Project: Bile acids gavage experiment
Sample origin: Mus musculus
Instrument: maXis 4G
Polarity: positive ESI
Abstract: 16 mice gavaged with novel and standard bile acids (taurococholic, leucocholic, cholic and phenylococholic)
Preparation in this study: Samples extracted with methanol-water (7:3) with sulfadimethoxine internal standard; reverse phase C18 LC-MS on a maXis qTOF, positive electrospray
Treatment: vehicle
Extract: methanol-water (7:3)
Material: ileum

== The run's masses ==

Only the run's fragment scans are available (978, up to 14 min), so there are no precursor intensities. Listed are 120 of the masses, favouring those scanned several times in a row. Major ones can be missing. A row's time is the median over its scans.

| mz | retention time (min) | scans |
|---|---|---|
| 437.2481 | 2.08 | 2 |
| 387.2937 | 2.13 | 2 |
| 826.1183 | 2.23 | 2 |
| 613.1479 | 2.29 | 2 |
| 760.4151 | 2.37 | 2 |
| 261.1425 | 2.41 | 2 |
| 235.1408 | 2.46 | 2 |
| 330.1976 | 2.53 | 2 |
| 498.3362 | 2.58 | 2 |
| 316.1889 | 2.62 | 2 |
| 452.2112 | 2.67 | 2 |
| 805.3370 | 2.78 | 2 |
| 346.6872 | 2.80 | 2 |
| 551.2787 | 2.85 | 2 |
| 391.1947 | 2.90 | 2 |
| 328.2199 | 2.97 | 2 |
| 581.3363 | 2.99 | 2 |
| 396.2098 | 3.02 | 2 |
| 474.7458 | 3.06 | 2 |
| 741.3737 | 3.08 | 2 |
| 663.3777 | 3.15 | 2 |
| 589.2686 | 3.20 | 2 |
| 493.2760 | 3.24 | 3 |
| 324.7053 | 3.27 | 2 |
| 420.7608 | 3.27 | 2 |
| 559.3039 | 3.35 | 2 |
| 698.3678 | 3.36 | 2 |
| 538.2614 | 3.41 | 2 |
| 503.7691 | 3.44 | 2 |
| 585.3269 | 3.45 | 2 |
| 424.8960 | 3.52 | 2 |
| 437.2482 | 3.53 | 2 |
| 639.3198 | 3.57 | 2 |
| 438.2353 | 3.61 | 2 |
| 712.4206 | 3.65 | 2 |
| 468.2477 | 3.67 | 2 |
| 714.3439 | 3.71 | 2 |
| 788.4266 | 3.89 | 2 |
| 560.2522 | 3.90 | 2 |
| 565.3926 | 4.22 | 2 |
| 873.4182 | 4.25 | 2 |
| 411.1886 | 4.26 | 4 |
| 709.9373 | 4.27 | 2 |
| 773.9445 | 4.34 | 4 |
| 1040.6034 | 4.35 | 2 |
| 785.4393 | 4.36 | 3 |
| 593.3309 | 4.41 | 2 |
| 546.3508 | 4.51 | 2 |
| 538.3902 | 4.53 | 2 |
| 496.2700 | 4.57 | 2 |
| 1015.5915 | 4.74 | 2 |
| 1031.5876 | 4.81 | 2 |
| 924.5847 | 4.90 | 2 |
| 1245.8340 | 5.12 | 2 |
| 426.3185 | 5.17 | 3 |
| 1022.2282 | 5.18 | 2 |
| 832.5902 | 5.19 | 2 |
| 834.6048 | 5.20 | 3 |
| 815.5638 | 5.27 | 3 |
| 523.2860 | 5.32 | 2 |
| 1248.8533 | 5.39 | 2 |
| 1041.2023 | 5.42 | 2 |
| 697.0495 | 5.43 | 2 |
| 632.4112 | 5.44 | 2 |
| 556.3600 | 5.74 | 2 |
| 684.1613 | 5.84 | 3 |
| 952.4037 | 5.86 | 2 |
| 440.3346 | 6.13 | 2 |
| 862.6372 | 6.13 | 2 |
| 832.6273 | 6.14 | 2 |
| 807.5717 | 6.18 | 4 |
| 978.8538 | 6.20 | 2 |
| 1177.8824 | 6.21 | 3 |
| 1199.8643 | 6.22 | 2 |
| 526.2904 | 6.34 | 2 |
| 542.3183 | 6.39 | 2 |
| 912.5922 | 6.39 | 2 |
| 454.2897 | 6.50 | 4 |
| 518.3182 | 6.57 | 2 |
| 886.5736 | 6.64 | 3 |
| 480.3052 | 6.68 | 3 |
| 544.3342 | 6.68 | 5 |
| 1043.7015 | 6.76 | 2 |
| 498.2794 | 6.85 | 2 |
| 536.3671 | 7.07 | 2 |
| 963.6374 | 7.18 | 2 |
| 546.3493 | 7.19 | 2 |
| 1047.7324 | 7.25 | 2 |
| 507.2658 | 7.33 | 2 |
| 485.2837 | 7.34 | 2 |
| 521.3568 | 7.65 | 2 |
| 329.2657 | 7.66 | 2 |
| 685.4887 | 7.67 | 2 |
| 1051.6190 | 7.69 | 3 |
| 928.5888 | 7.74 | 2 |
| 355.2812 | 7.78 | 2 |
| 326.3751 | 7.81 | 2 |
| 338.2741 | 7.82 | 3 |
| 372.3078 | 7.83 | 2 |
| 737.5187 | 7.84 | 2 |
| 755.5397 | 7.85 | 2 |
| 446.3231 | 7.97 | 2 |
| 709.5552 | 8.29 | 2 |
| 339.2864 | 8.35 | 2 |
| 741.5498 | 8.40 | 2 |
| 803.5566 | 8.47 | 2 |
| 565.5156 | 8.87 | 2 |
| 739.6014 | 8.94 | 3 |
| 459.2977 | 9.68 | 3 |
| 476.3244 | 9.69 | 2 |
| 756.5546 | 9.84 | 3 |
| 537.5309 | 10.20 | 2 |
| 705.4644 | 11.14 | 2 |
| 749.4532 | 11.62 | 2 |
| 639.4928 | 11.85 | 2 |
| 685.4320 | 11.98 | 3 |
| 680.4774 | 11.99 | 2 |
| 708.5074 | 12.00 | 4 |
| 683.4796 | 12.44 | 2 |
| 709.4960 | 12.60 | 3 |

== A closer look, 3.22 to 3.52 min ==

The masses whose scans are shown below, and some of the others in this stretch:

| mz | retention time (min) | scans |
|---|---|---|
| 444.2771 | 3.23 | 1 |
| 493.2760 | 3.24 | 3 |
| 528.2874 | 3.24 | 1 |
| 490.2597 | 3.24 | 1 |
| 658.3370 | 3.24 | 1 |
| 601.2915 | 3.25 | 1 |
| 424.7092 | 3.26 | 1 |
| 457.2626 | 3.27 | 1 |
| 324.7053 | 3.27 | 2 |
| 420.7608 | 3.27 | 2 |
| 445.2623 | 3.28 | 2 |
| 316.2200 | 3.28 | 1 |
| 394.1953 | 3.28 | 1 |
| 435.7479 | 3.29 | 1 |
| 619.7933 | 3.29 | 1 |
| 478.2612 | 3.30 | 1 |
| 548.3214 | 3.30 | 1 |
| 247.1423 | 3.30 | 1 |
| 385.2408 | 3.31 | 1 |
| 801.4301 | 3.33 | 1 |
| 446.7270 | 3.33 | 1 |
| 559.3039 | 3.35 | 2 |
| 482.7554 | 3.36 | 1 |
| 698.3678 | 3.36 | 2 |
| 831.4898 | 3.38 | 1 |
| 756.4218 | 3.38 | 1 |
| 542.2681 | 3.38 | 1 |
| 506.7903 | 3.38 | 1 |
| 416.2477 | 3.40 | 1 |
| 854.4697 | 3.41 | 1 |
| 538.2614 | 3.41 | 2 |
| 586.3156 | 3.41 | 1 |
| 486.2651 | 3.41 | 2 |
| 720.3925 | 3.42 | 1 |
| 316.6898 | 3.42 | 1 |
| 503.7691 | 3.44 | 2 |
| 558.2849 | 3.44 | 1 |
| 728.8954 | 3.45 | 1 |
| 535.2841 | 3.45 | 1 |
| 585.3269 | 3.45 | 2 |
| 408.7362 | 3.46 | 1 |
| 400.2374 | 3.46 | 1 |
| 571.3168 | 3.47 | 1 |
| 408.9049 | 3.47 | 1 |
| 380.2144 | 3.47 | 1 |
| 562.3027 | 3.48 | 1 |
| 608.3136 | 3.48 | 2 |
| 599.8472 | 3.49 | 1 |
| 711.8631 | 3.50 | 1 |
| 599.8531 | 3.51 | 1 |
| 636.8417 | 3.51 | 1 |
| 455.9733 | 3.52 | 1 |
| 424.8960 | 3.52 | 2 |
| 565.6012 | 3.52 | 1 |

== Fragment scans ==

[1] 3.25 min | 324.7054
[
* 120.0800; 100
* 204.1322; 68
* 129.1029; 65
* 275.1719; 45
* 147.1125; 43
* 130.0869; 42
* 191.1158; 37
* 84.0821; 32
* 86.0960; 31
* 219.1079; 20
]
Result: Low-mass fragments fit 120.0800 C8H10N+, 86.0960 C5H12N+.

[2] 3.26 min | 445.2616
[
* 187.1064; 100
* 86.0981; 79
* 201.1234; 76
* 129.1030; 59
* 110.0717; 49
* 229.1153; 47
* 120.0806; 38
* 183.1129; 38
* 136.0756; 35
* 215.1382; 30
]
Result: Likely formula C20H36N4O7 ([M+H]+, ion C20H37N4O7+). Estimated probability 0.79.
Annotated peaks: 110.0717 C5H8N3+; 120.0806 C8H10N+; 129.1030 C6H13N2O+; 136.0756 C8H10NO+; 183.1129 C9H15N2O2+; 201.1234 C9H17N2O3+; 215.1382 C10H19N2O3+; 229.1153 C5H17N4O6+

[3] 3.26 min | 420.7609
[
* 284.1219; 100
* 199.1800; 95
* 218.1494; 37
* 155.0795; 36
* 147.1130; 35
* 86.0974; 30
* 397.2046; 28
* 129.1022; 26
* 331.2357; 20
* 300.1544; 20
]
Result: Low-mass fragments fit 86.0974 C5H12N+.

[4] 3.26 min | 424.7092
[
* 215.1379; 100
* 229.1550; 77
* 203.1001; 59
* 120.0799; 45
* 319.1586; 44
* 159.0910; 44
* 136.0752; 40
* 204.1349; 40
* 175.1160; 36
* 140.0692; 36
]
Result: Low-mass fragments fit 159.0910 C10H11N2+, 120.0799 C8H10N+.

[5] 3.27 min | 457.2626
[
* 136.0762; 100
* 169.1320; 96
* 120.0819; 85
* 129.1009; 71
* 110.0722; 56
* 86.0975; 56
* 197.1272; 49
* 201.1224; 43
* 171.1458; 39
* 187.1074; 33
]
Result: Low-mass fragments fit 136.0762 C8H10NO+.

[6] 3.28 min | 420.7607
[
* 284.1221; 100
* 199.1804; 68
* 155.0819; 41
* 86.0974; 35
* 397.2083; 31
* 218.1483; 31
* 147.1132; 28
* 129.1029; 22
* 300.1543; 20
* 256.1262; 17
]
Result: Low-mass fragments fit 129.1029 C6H13N2O+, 86.0974 C5H12N+.

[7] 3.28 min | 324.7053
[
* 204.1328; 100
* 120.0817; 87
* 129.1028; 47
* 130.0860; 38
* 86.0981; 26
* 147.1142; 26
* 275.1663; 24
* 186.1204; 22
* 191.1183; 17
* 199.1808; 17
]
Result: Low-mass fragments fit 120.0817 C8H10N+.

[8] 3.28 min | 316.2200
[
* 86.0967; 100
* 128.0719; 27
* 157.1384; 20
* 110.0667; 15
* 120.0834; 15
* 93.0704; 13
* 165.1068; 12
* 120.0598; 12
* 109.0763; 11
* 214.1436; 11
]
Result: Low-mass fragments fit 109.0763 C6H9N2+, 93.0704 C7H9+, 86.0967 C5H12N+.

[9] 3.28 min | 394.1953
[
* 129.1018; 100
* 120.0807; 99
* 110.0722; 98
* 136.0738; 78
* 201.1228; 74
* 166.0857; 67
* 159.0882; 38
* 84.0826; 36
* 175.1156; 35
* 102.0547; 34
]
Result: [M+H]+ of C19H27N3O6; a weak lead is Glu-Val-Phe, CC(C)C(NC(=O)C(N)CCC(=O)O)C(=O)NC(Cc1ccccc1)C(=O)O or something close to it. Estimated probability 0.56.
Possible structures for C19H27N3O6 [M+H]+ (probability): Glu-Val-Phe, CC(C)C(NC(=O)C(N)CCC(=O)O)C(=O)NC(Cc1ccccc1)C(=O)O 0.14; Asp-Ile-Phe, CCC(C)C(NC(=O)C(N)CC(=O)O)C(=O)NC(Cc1ccccc1)C(=O)O 0.06; Val-Glu-Phe, CC(C)C(N)C(=O)NC(CCC(=O)O)C(=O)NC(Cc1ccccc1)C(=O)O 0.04; Asp-Leu-Phe, CC(C)CC(NC(=O)C(N)CC(=O)O)C(=O)NC(Cc1ccccc1)C(=O)O 0.03; other 0.73
Annotated peaks: 102.0547 C4H8NO2+; 110.0722 C5H8N3+; 120.0807 C8H10N+; 129.1018 C6H13N2O+; 166.0857 C9H12NO2+; 201.1228 C9H17N2O3+

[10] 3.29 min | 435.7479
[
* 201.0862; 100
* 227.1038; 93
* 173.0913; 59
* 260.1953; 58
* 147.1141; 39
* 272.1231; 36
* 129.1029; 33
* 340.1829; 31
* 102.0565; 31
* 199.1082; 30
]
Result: Low-mass fragments fit 129.1029 C6H13N2O+.

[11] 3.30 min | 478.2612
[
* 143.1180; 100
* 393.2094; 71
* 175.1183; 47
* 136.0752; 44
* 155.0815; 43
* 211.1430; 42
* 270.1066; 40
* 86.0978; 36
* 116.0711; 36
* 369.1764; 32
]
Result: Low-mass fragments fit 116.0711 C5H10NO2+.

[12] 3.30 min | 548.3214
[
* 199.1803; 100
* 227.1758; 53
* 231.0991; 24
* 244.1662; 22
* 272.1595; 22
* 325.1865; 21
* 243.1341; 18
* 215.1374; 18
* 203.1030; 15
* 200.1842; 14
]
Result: Tentative composition C27H50NO8S+. This spectrum alone may not be enough to confirm it. Much of the strong signal is not assigned to this ion.

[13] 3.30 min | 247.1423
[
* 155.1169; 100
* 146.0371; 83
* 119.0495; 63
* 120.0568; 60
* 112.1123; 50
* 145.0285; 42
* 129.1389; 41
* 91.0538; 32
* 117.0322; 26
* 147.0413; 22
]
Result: Candidate ion formulas, none certain: C14H19N2O2+ 0.81. Under C14H19N2O2+: fragment formulas: 155.1169 C8H15N2O+, 145.0285 C9H5O2+, 119.0495 C8H7O+, 112.1123 C7H14N+, 91.0538 C7H7+.

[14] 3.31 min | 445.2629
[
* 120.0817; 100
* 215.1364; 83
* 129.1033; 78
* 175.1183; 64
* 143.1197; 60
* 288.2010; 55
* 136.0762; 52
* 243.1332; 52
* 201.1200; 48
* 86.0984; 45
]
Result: Tentative composition C20H37N4O7+. A better scan would help confirm this.

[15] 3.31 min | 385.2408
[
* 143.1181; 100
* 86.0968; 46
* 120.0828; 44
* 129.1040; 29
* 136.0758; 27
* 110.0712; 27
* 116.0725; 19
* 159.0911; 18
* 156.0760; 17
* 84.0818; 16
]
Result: Low-mass fragments fit 159.0911 C10H11N2+, 156.0760 C6H10N3O2+, 143.1181 C7H15N2O+, 86.0968 C5H12N+, 84.0818 C5H10N+.

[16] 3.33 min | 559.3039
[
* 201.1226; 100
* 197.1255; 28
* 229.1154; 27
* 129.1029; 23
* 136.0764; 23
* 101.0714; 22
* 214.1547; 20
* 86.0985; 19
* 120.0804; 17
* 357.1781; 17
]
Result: Tentative composition C24H43N6O9+. Estimated probability 0.65.
Annotated peaks: 101.0714 C4H9N2O+; 120.0804 C8H10N+; 129.1029 C6H13N2O+; 136.0764 C8H10NO+; 197.1255 C5H17N4O4+; 201.1226 C9H17N2O3+; 214.1547 C10H20N3O2+; 229.1154 C5H17N4O6+

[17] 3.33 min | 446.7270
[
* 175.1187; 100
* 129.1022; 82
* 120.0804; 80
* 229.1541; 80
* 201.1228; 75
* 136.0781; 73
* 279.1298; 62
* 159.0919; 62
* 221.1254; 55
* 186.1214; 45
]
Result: Low-mass fragments fit 159.0919 C10H11N2+, 120.0804 C8H10N+.

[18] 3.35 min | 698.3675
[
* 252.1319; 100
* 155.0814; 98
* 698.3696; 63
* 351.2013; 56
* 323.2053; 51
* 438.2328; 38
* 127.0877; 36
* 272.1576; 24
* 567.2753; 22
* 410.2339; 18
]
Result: Likely formula C31H51N7O11 ([M+H]+, ion C31H52N7O11+). Estimated probability 0.73.
Annotated peaks: 155.0814 C7H11N2O2+; 272.1576 C7H22N5O6+; 567.2753 C25H39N6O9+; 698.3696 C31H52N7O11+ (precursor)

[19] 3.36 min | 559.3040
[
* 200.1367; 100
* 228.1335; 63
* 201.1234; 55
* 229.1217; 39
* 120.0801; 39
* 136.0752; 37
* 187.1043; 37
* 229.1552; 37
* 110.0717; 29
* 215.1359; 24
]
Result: Tentative composition C24H43N6O9+. A better scan would help confirm this. Estimated probability 0.70.
Annotated peaks: 110.0717 C5H8N3+; 120.0801 C8H10N+; 136.0752 C8H10NO+; 201.1234 C9H17N2O3+; 228.1335 C10H18N3O3+; 229.1217 C15H17O2+; 229.1552 C11H21N2O3+

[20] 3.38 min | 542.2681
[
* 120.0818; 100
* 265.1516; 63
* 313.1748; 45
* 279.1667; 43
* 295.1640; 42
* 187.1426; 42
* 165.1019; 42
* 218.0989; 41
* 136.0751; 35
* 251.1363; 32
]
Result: Likely formula C25H39N3O10 ([M+H]+, ion C25H40N3O10+). A better scan would help confirm this. Estimated probability 0.85.
Possible structures for C25H39N3O10 [M+H]+ (probability): CC(C)CC(NC(=O)C(NCC(=O)C(O)C(O)C(O)CO)C(C)O)C(=O)NC(Cc1ccccc1)C(=O)O (in silico) 0.15; other 0.85
Annotated peaks: 136.0751 C8H10NO+; 165.1019 C9H13N2O+; 295.1640 C15H23N2O4+; 313.1748 C15H25N2O5+

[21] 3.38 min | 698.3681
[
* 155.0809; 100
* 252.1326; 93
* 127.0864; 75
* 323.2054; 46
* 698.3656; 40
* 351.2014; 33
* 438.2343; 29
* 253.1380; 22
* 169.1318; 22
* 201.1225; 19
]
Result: Likely formula C31H51N7O11 ([M+H]+, ion C31H52N7O11+). Estimated probability 0.71.
Annotated peaks: 127.0864 C6H11N2O+; 155.0809 C7H11N2O2+; 201.1225 C9H17N2O3+; 698.3656 C31H52N7O11+ (precursor)

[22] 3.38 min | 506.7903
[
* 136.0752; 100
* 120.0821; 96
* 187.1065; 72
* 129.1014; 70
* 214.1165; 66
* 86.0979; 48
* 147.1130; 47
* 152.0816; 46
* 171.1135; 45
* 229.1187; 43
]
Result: Low-mass fragments fit 152.0816 C7H10N3O+.

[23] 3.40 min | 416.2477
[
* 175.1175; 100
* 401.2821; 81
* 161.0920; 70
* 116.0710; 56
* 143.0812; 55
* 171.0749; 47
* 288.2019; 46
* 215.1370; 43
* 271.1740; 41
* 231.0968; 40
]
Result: Low-mass fragments fit 161.0920 C6H13N2O3+, 143.0812 C6H11N2O2+, 116.0710 C5H10NO2+.

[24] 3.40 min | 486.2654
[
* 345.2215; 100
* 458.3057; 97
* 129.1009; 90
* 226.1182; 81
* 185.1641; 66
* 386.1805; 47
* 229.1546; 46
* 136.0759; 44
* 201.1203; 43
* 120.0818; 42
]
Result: Low-mass fragments fit 136.0759 C8H10NO+.

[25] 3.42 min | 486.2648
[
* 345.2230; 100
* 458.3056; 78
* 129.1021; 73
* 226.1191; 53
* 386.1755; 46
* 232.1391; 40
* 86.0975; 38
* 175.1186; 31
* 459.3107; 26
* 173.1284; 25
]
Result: Unknown.

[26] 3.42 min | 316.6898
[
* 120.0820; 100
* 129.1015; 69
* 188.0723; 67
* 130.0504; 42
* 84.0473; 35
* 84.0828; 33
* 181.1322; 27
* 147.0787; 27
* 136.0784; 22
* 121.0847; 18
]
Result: Not annotated.

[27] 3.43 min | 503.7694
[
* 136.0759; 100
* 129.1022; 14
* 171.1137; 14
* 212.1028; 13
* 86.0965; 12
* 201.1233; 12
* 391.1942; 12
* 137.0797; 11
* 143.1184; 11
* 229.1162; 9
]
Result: Low-mass fragments fit 143.1184 C7H15N2O+, 136.0759 C8H10NO+, 86.0965 C5H12N+.

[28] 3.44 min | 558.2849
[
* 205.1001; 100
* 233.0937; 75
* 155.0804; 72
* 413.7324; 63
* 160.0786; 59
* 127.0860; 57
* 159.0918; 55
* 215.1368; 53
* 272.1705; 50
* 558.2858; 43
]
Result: Tentative composition C26H41N5NaO7+. This spectrum alone may not be enough to confirm it. Estimated probability 0.58.
Annotated peaks: 127.0860 C6H11N2O+; 155.0804 C5H9N5O+•; 159.0918 C10H11N2+; 205.1001 C16H13+; 215.1368 C8H20N2NaO3+; 233.0937 C15H14NaO+; 558.2858 C26H41N5NaO7+ (precursor)

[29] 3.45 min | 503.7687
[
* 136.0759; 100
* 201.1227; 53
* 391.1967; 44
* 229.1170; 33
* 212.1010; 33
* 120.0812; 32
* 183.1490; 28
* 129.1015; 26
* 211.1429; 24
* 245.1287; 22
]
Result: Low-mass fragments fit 136.0759 C8H10NO+, 120.0812 C8H10N+.

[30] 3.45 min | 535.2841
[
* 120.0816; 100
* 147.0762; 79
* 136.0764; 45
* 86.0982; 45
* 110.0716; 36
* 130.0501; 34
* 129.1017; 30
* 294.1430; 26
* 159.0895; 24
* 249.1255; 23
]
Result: Likely formula C25H38N6O7 ([M+H]+, ion C25H39N6O7+). Estimated probability 0.73.
Annotated peaks: 110.0716 C5H8N3+; 120.0816 C8H10N+; 129.1017 C6H13N2O+; 130.0501 C5H8NO3+; 136.0764 C8H10NO+; 147.0762 C5H11N2O3+; 249.1255 C16H15N3+•

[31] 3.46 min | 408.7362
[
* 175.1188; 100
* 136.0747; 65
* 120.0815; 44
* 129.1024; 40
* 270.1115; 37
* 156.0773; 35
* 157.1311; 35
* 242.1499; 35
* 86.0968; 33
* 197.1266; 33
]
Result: Low-mass fragments fit 120.0815 C8H10N+, 86.0968 C5H12N+.

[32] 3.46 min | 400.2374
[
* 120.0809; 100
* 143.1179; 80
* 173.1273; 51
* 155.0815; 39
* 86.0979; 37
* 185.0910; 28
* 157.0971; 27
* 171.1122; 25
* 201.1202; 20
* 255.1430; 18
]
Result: Low-mass fragments fit 120.0809 C8H10N+.

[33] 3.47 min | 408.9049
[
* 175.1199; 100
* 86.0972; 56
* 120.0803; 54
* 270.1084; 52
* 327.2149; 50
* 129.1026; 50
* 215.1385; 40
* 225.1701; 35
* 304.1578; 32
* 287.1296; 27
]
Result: Low-mass fragments fit 129.1026 C6H13N2O+, 120.0803 C8H10N+, 86.0972 C5H12N+.

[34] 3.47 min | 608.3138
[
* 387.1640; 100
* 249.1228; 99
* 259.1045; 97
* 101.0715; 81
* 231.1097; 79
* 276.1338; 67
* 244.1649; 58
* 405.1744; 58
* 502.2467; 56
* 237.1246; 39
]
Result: Low-mass fragments fit 101.0715 C4H9N2O+.

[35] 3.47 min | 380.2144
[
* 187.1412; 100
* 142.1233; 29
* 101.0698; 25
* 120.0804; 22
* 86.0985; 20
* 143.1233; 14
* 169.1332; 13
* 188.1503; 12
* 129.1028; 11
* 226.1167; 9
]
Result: Tentative composition C19H30N3O5+. A better scan would help confirm this. Much of the strong signal is not assigned to this ion.

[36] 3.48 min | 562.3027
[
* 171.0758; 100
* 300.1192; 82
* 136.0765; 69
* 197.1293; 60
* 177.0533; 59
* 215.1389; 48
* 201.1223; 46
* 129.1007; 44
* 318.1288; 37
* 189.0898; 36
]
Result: Tentative composition C24H44N5O10+. A better scan would help confirm this. Estimated probability 0.70.
Annotated peaks: 136.0765 C8H10NO+; 171.0758 C7H11N2O3+; 177.0533 C8H7N3O2+•; 189.0898 C10H11N3O+•; 197.1293 C10H17N2O2+; 215.1389 C10H19N2O3+; 300.1192 C12H18N3O6+; 318.1288 C12H20N3O7+

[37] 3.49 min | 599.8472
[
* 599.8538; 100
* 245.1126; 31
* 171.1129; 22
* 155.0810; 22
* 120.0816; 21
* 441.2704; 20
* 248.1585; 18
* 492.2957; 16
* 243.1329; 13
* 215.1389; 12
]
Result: Low-mass fragments fit 120.0816 C8H10N+.

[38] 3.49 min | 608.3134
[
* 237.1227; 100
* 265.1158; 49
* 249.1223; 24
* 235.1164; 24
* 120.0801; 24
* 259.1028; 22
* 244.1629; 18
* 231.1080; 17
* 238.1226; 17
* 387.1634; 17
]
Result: Low-mass fragments fit 120.0801 C8H10N+.

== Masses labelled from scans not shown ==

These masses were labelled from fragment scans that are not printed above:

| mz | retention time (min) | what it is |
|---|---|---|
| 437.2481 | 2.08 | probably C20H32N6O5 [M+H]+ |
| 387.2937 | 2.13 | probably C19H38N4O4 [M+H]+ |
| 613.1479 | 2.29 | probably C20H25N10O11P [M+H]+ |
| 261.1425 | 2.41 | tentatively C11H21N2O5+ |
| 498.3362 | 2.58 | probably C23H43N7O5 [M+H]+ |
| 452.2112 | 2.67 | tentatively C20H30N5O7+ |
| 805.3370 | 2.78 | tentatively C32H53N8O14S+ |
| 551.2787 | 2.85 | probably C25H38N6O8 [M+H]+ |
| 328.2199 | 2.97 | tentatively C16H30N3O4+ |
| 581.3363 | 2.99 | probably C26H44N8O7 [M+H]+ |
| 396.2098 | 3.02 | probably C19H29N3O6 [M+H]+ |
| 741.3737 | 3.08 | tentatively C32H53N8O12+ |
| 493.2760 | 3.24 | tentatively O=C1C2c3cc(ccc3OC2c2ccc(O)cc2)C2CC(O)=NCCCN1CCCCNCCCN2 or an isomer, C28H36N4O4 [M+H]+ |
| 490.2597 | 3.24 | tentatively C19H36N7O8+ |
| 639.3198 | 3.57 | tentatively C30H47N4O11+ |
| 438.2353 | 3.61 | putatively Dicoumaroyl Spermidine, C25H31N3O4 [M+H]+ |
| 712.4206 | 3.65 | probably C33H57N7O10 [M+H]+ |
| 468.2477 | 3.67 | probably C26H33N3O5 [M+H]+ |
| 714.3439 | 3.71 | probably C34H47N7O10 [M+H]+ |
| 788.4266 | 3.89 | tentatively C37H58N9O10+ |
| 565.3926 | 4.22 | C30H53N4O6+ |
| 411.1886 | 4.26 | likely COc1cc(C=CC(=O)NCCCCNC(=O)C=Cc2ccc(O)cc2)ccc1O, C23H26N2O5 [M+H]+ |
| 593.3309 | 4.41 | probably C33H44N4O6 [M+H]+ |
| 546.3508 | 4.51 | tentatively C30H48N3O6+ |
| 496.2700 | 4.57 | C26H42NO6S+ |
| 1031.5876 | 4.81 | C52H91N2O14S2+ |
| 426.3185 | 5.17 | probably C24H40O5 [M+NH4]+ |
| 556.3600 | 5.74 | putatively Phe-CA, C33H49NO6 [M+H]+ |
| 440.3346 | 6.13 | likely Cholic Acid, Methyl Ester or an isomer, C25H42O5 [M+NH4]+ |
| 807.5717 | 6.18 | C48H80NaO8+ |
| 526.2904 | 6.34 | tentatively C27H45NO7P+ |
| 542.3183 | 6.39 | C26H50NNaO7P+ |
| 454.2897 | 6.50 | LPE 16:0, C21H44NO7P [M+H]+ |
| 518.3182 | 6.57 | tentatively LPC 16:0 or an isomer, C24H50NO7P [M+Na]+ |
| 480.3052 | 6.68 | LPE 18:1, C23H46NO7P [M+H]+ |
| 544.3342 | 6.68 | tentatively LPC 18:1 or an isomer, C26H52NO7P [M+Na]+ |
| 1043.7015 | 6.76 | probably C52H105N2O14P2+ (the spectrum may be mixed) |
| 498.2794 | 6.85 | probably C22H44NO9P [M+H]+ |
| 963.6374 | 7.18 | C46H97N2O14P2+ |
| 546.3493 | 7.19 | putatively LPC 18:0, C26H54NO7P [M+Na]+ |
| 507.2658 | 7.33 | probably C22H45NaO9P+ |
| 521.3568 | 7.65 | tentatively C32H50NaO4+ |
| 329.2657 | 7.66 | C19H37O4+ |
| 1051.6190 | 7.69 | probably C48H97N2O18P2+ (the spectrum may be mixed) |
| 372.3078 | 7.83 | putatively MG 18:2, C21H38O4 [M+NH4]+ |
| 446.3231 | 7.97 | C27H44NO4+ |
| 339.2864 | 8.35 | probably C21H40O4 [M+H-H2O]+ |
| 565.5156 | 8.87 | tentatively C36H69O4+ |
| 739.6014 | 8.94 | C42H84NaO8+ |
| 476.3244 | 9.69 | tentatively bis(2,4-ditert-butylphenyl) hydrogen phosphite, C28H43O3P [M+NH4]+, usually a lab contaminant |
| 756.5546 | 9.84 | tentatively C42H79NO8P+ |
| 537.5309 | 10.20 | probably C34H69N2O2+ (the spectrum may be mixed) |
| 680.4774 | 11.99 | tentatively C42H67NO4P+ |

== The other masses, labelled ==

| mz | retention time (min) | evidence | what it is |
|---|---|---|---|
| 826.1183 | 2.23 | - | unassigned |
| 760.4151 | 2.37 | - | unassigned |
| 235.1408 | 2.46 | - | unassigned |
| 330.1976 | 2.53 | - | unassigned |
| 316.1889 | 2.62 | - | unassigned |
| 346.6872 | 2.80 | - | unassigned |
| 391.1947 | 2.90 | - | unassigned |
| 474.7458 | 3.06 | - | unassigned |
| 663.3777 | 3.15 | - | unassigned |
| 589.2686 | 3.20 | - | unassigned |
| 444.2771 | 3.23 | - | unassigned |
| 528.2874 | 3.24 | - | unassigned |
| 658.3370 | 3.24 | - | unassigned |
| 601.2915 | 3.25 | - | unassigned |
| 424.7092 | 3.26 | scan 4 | unassigned |
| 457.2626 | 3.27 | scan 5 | unassigned |
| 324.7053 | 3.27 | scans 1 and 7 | unassigned |
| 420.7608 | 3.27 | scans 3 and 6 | unassigned |
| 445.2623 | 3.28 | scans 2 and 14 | probably C20H36N4O7 [M+H]+ |
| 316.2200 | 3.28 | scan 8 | unassigned |
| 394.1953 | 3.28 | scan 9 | tentatively Glu-Val-Phe or an isomer, C19H27N3O6 [M+H]+ |
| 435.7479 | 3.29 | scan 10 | unassigned |
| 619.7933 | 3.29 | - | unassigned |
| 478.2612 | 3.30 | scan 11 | unassigned |
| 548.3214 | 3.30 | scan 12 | tentatively C27H50NO8S+ (the spectrum may be mixed) |
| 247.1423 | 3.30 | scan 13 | unassigned |
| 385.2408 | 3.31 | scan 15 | unassigned |
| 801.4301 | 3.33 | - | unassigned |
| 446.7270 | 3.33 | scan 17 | unassigned |
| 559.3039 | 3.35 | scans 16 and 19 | tentatively C24H43N6O9+ |
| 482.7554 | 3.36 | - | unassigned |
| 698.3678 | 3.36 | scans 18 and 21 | probably C31H51N7O11 [M+H]+ |
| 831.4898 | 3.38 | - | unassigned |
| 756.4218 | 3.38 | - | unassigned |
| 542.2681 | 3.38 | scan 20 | probably C25H39N3O10 [M+H]+ |
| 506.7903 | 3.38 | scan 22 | unassigned |
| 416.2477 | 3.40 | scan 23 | unassigned |
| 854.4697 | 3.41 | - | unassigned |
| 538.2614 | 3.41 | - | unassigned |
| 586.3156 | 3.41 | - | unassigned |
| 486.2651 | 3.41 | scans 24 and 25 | unassigned |
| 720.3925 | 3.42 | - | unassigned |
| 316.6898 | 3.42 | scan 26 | unassigned |
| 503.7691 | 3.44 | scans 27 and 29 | unassigned |
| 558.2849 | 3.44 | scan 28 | tentatively C26H41N5NaO7+ |
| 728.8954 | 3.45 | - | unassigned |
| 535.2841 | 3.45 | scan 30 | probably C25H38N6O7 [M+H]+ |
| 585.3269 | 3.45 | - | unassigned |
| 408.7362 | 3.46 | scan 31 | unassigned |
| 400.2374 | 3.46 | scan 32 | unassigned |
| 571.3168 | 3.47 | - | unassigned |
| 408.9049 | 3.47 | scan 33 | unassigned |
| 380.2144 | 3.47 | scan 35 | tentatively C19H30N3O5+ (the spectrum may be mixed) |
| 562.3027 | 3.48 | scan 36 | tentatively C24H44N5O10+ |
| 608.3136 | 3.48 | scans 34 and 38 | unassigned |
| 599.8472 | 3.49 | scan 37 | unassigned |
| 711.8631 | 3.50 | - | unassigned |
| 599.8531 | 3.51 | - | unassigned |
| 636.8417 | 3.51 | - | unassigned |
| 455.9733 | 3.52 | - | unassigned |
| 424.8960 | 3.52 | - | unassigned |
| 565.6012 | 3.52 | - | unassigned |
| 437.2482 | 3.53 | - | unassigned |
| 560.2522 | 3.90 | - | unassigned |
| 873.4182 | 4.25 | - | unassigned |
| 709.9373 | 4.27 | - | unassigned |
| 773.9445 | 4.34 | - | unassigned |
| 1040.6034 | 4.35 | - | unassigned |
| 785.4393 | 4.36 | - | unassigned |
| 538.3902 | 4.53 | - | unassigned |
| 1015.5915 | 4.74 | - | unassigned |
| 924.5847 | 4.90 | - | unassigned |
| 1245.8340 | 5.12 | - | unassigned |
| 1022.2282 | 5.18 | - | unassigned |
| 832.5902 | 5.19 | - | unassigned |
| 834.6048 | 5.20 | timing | probably [2M+NH4]+ of the molecule that gives 426.3185 (C24H40O5) |
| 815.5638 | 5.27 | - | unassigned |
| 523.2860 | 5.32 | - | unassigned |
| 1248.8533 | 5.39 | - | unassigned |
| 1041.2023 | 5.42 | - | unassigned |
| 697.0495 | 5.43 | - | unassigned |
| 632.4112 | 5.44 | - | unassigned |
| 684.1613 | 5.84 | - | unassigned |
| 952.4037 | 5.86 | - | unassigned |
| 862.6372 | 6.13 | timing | probably [2M+NH4]+ of the molecule that gives 440.3346 (likely Cholic Acid, Methyl Ester or an isomer) |
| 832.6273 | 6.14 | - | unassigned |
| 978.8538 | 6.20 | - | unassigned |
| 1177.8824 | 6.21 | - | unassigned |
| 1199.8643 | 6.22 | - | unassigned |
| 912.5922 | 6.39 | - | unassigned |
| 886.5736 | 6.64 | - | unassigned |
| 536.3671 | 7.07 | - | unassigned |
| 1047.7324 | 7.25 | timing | probably [2M+H]+ of the molecule that gives 546.3493 (putatively LPC 18:0) |
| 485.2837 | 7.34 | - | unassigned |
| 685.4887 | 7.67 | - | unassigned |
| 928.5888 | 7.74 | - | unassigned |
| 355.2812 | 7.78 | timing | probably [M+H]+ of the molecule that gives 372.3078 (putatively MG 18:2) |
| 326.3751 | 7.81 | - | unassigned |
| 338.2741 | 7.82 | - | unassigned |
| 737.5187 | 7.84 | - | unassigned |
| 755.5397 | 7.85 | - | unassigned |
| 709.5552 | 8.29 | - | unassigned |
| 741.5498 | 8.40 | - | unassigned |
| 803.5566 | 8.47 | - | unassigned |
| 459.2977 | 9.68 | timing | probably [M+H]+ of the molecule that gives 476.3244 (C28H43O3P), usually a lab contaminant |
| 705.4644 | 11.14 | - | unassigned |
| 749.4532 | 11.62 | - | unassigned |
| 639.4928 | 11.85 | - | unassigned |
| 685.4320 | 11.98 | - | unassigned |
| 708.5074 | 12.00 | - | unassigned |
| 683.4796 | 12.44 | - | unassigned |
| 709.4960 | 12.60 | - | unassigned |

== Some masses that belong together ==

- At 5.17 min, 2 masses probably come from one molecule, C24H40O5: 426.3185 [M+NH4]+ and 834.6048 [2M+NH4]+.
- At 6.13 min, 2 masses probably come from one molecule, likely Cholic Acid, Methyl Ester or an isomer (C25H42O5): 440.3346 [M+NH4]+ and 862.6372 [2M+NH4]+.
- At 7.19 min, 2 masses probably come from one molecule, putatively LPC 18:0 (C26H54NO7P): 546.3493 [M+Na]+ and 1047.7324 [2M+H]+.
- At 7.83 min, 2 masses probably come from one molecule, putatively MG 18:2 (C21H38O4): 372.3078 [M+NH4]+ and 355.2812 [M+H]+.
- At 9.69 min, 2 masses probably come from one molecule, tentatively bis(2,4-ditert-butylphenyl) hydrogen phosphite (C28H43O3P), usually a lab contaminant: 476.3244 [M+NH4]+ and 459.2977 [M+H]+.